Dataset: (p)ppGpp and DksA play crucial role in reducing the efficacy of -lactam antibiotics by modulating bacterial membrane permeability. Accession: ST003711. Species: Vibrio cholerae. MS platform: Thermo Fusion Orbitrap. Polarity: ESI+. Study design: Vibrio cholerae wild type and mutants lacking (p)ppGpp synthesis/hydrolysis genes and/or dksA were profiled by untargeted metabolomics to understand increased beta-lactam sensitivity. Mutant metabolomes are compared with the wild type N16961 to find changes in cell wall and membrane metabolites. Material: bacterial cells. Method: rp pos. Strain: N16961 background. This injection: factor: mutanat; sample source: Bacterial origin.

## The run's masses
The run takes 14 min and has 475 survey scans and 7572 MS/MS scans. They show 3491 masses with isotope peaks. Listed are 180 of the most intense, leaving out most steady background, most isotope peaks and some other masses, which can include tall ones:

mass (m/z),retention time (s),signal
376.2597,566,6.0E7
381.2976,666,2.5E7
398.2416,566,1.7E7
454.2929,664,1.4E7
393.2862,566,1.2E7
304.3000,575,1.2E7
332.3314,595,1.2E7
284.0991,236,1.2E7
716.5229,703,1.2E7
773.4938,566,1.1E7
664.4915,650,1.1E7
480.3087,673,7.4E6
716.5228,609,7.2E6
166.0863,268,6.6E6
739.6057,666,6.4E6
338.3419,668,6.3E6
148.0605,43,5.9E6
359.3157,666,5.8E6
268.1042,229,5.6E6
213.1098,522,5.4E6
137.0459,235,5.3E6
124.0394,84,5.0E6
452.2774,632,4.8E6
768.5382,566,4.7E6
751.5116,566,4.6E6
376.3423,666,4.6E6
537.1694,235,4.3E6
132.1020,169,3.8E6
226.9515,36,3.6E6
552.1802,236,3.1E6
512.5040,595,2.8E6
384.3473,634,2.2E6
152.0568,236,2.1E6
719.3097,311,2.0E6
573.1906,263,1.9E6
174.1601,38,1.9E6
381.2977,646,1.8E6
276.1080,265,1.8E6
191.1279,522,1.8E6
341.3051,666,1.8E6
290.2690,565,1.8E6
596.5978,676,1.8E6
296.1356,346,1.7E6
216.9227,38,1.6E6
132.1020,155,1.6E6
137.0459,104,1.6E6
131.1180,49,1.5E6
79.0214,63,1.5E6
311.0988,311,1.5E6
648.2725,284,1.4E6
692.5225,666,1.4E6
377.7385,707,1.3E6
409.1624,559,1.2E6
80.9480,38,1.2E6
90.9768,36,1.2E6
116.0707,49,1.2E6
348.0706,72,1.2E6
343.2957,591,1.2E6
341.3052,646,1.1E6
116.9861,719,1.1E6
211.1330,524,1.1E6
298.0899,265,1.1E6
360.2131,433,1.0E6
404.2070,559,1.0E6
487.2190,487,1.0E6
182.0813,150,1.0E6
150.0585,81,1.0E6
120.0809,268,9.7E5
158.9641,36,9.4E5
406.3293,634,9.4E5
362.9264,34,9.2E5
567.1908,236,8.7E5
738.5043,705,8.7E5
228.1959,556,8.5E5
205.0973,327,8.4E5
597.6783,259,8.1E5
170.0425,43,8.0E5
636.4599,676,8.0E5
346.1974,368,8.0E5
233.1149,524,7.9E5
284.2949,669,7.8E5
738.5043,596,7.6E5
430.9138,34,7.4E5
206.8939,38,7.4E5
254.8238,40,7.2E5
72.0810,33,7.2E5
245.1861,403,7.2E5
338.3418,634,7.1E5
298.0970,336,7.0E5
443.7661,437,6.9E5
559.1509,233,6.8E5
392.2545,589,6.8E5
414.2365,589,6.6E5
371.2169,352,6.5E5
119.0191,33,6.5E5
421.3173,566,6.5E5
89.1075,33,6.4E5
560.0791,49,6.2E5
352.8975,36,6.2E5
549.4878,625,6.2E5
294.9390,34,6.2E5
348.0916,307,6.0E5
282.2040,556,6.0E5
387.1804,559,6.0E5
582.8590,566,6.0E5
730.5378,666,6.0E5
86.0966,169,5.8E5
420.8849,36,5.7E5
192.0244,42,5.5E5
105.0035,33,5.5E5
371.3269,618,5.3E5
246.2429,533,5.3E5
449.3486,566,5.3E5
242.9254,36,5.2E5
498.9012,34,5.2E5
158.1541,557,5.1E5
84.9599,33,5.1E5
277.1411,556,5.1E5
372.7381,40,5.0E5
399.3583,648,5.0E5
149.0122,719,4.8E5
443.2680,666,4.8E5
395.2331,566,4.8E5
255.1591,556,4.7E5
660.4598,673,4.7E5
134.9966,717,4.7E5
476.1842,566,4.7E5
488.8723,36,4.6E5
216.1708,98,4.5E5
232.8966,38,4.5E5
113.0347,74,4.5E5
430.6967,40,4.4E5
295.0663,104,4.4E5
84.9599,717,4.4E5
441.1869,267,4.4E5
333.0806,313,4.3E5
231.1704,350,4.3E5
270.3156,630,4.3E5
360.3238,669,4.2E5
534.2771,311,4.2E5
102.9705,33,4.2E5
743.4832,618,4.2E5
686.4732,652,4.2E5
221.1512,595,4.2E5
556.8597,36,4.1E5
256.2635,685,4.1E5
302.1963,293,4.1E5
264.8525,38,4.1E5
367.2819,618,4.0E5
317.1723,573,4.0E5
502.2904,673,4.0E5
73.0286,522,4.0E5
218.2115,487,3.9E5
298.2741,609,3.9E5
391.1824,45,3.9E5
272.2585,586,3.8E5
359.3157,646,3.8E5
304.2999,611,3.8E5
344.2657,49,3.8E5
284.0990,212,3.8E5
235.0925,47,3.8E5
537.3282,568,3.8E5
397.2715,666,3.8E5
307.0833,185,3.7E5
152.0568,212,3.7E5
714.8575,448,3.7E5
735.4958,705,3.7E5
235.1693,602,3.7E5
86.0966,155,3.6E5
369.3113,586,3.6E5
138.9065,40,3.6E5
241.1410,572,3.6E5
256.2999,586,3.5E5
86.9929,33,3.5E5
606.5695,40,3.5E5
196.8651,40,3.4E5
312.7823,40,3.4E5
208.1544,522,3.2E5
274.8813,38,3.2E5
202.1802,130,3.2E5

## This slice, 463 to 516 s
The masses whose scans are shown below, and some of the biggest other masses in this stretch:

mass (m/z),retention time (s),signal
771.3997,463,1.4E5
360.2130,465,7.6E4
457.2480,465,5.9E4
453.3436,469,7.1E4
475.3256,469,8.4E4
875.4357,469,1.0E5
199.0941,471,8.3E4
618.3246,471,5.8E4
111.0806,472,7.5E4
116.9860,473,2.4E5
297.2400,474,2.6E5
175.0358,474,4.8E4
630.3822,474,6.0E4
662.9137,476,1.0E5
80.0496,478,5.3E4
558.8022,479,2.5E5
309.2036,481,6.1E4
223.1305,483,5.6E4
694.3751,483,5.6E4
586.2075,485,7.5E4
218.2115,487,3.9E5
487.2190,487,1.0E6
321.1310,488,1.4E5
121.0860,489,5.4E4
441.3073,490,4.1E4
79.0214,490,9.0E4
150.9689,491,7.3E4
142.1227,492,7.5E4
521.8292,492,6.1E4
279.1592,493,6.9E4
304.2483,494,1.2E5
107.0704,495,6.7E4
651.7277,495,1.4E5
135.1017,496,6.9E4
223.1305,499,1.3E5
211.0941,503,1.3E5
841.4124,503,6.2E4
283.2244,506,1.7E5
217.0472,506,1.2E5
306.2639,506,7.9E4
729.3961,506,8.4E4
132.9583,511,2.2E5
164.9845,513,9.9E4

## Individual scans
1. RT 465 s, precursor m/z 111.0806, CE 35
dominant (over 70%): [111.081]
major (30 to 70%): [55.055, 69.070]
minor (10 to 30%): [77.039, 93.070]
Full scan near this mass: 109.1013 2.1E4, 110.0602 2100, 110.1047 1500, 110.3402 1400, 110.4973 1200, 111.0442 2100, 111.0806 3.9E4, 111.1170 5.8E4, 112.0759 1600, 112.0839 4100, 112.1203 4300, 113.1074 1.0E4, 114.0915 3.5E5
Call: Ion formula C7H11O+; adduct and structure open. The spectrum may be mixed.
Peaks:
m/z 111.081 C7H11O+ (precursor)
m/z 93.070 C7H9+ (loss of H2O)
m/z 77.039 C6H5+
m/z 69.070 C5H9+ (loss of C2H2O)
m/z 55.055 C4H7+ (loss of C3H4O)

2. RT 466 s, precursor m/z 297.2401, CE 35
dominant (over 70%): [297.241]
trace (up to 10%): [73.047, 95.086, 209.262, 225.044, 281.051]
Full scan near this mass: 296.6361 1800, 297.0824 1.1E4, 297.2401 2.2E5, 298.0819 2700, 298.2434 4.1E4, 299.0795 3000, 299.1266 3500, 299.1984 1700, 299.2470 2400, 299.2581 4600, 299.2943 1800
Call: Likely siloxane background ion. This scan alone may not settle the call.

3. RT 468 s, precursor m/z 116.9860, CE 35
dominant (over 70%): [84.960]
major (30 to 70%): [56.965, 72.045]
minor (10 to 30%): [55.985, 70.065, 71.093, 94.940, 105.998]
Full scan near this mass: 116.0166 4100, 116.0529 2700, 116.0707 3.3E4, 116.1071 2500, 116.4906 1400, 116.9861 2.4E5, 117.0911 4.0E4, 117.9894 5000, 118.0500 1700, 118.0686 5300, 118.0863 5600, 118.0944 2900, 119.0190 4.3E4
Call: Likely inorganic or metal-containing ion. This scan alone may not settle the call.

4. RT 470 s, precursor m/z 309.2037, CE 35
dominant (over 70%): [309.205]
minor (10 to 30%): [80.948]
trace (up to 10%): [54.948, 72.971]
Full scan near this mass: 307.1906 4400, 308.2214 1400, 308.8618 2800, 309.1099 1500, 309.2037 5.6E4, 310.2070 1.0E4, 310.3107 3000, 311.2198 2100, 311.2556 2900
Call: Ion formula C16H30NaO4+; adduct and structure open. Another ion of the same compound would help confirm this.

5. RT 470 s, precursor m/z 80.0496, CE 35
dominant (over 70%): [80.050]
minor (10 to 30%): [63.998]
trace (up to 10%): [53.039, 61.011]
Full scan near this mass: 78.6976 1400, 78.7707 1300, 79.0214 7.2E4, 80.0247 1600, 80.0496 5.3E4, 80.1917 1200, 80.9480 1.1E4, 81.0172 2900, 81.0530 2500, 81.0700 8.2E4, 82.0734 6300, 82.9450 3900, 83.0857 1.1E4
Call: Ion formula probably C5H6N+.

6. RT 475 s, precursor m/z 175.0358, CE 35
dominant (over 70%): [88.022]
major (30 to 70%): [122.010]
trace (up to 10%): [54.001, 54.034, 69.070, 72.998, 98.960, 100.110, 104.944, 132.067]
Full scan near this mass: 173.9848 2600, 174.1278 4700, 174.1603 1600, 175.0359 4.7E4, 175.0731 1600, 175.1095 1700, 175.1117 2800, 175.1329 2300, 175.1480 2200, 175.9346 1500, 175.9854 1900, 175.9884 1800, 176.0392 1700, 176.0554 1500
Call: Ion formula C6H11N2S2+; adduct and structure open.
Peaks:
m/z 122.010 C3H8NS2+ (loss of C3H3N)
m/z 88.022 C3H6NS+ (loss of C3H5NS)
m/z 54.034 C3H4N+

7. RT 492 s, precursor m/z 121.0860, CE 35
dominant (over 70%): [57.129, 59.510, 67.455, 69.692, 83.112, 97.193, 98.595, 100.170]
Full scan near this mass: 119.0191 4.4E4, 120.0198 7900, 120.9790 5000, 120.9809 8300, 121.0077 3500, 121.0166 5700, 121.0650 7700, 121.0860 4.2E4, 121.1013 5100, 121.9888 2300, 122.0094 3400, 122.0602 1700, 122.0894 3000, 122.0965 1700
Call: Ion formula probably C5H13O3+. This scan alone may not settle the call. Some main peaks are unassigned, so the spectrum may be mixed.

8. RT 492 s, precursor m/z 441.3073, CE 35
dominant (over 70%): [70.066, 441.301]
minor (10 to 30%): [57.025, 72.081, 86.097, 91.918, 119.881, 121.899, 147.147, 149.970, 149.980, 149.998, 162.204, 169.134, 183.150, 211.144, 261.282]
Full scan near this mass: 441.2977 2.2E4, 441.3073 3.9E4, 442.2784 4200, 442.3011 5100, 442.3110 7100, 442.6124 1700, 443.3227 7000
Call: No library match. No confident formula. Small ions: 169.134 C9H17N2O+, 86.097 C5H12N+, 72.081 C4H10N+, 70.066 C4H8N+.

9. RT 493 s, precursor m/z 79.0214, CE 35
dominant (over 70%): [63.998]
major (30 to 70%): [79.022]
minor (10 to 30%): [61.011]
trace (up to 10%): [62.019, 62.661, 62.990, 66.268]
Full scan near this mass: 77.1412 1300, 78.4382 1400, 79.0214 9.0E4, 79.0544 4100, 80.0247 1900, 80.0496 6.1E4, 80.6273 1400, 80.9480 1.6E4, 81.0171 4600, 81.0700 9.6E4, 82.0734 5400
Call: C2H6OS, seen as [M+H]+; assigned to Dimethyl sulfoxide, C[S+](C)[O-].
Peaks:
m/z 79.022 C2H7OS+ (precursor)
m/z 61.011 C2H5S+ (loss of H2O)
Possible structures for C2H6OS [M+H]+ (probability):
90% Dimethyl sulfoxide, C[S+](C)[O-]
10% none of these

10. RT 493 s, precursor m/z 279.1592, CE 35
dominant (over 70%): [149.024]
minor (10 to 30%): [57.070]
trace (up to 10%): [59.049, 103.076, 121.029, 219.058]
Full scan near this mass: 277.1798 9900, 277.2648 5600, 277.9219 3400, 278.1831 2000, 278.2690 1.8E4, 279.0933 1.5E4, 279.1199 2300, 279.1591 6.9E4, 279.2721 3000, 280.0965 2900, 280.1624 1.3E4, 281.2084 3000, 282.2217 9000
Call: Likely Dibutyl phthalate, CCCCOC(=O)c1ccccc1C(=O)OCCCC or a close isomer (C16H22O4, [M+H]+).
Peaks:
m/z 149.024 C8H5O3+
m/z 121.029 C7H5O2+
m/z 57.070 C4H9+

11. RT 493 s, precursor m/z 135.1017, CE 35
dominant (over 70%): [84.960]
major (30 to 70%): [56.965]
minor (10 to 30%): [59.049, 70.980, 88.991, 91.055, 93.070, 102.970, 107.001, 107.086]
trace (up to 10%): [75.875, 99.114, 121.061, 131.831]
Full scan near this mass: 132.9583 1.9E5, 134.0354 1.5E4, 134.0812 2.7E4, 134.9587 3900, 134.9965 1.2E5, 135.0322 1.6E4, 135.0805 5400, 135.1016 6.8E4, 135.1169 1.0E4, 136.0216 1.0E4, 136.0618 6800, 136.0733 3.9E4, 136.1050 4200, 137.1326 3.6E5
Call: Ion formula probably C6H15O3+. Some main peaks are unassigned, so the spectrum may be mixed. The spectrum may be mixed.

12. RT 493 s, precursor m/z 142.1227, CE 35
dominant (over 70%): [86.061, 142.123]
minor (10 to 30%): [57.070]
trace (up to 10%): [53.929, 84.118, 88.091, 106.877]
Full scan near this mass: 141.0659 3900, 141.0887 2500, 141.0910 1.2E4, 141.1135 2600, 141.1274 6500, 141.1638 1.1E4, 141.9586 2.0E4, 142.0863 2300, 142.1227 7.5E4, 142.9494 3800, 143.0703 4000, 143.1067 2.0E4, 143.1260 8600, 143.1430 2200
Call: Ion formula C8H16NO+; adduct and structure open.
Peaks:
m/z 142.123 C8H16NO+ (precursor)
m/z 86.061 C4H8NO+ (loss of C4H8)
m/z 57.070 C4H9+ (loss of C4H7NO)

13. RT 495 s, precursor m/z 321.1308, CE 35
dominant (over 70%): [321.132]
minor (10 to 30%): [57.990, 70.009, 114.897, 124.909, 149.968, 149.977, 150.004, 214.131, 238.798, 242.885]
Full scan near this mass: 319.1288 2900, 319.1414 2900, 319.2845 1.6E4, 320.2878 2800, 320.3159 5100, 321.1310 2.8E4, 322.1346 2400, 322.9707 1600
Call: Ion formula probably C15H22NaO6+. This scan alone may not settle the call. Some main peaks are unassigned, so the spectrum may be mixed.

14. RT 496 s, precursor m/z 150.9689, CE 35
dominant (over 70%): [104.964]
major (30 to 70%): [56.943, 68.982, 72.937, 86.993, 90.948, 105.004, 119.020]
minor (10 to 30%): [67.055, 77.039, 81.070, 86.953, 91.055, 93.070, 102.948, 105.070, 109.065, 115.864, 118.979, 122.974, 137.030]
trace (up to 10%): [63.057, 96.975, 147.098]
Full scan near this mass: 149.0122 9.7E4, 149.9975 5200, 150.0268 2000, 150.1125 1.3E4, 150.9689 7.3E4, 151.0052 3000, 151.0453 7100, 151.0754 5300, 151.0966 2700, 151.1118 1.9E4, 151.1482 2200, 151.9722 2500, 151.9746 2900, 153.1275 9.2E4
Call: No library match. No confident formula. Neutral losses: CO to 122.974, CH2O2 to 104.964, C2H4O2 to 90.948, CH2O2 + H2O to 86.953.

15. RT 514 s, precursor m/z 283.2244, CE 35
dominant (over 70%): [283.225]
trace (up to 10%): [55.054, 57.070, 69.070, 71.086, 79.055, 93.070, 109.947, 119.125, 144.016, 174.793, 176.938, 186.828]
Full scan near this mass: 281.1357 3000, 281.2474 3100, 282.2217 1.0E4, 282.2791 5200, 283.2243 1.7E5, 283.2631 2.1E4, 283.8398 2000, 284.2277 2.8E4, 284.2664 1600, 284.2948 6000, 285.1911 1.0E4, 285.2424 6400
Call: C15H32NaO3+; most likely C15H32O3 as [M+Na]+. No structure assigned. Another ion of the same compound would help confirm this.
Peaks:
m/z 283.225 C15H32NaO3+ (precursor)
m/z 93.070 C7H9+
m/z 79.055 C6H7+
m/z 71.086 C5H11+
m/z 69.070 C5H9+
m/z 57.070 C4H9+
m/z 55.054 C4H7+

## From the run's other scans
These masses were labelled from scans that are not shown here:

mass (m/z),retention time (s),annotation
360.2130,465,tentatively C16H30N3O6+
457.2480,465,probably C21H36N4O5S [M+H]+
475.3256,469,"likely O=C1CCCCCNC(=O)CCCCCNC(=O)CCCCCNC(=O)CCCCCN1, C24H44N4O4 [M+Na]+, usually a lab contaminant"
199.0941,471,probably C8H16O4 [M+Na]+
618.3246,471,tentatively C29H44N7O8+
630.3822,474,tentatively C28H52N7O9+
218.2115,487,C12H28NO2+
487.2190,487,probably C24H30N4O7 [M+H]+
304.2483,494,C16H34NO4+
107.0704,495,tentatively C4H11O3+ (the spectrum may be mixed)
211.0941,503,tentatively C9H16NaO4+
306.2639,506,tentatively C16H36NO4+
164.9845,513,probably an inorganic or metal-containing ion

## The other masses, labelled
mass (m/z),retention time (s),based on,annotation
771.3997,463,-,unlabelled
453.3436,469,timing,"probably [M+H]+ of the molecule that gives 475.3256 (likely O=C1CCCCCNC(=O)CCCCCNC(=O)CCCCCNC(=O)CCCCCN1), usually a lab contaminant"
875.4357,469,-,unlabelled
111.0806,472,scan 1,C7H11O+ (the spectrum may be mixed)
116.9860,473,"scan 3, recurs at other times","probably an inorganic or metal-containing ion (perhaps background, or a peak's tail)"
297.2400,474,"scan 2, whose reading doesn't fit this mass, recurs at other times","unlabelled (perhaps background, or a peak's tail)"
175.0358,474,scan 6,C6H11N2S2+
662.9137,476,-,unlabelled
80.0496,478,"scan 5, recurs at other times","tentatively C5H6N+ (perhaps background, or a peak's tail)"
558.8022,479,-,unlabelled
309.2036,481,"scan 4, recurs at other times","probably C16H30NaO4+ (perhaps background, or a peak's tail)"
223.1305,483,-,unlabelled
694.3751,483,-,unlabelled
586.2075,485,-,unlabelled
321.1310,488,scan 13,tentatively C15H22NaO6+ (the spectrum may be mixed)
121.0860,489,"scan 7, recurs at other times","tentatively C5H13O3+ (the spectrum may be mixed) (perhaps background, or a peak's tail)"
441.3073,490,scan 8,unlabelled
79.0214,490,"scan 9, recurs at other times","Dimethyl sulfoxide, C2H6OS [M+H]+, usually a lab contaminant (perhaps background, or a peak's tail)"
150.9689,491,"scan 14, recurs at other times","unlabelled (perhaps background, or a peak's tail)"
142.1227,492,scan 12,C8H16NO+
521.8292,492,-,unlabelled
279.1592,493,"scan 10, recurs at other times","likely Dibutyl phthalate or an isomer, C16H22O4 [M+H]+, usually a lab contaminant (perhaps background, or a peak's tail)"
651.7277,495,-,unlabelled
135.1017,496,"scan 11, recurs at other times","tentatively C6H15O3+ (the spectrum may be mixed) (perhaps background, or a peak's tail)"
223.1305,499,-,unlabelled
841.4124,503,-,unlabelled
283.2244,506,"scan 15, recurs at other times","probably C15H32O3 [M+Na]+ (perhaps background, or a peak's tail)"
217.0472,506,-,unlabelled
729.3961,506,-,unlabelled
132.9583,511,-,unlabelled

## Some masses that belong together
- At 469 s, 2 masses probably come from one molecule, likely O=C1CCCCCNC(=O)CCCCCNC(=O)CCCCCNC(=O)CCCCCN1 (C24H44N4O4), usually a lab contaminant: 475.3256 [M+Na]+ and 453.3436 [M+H]+.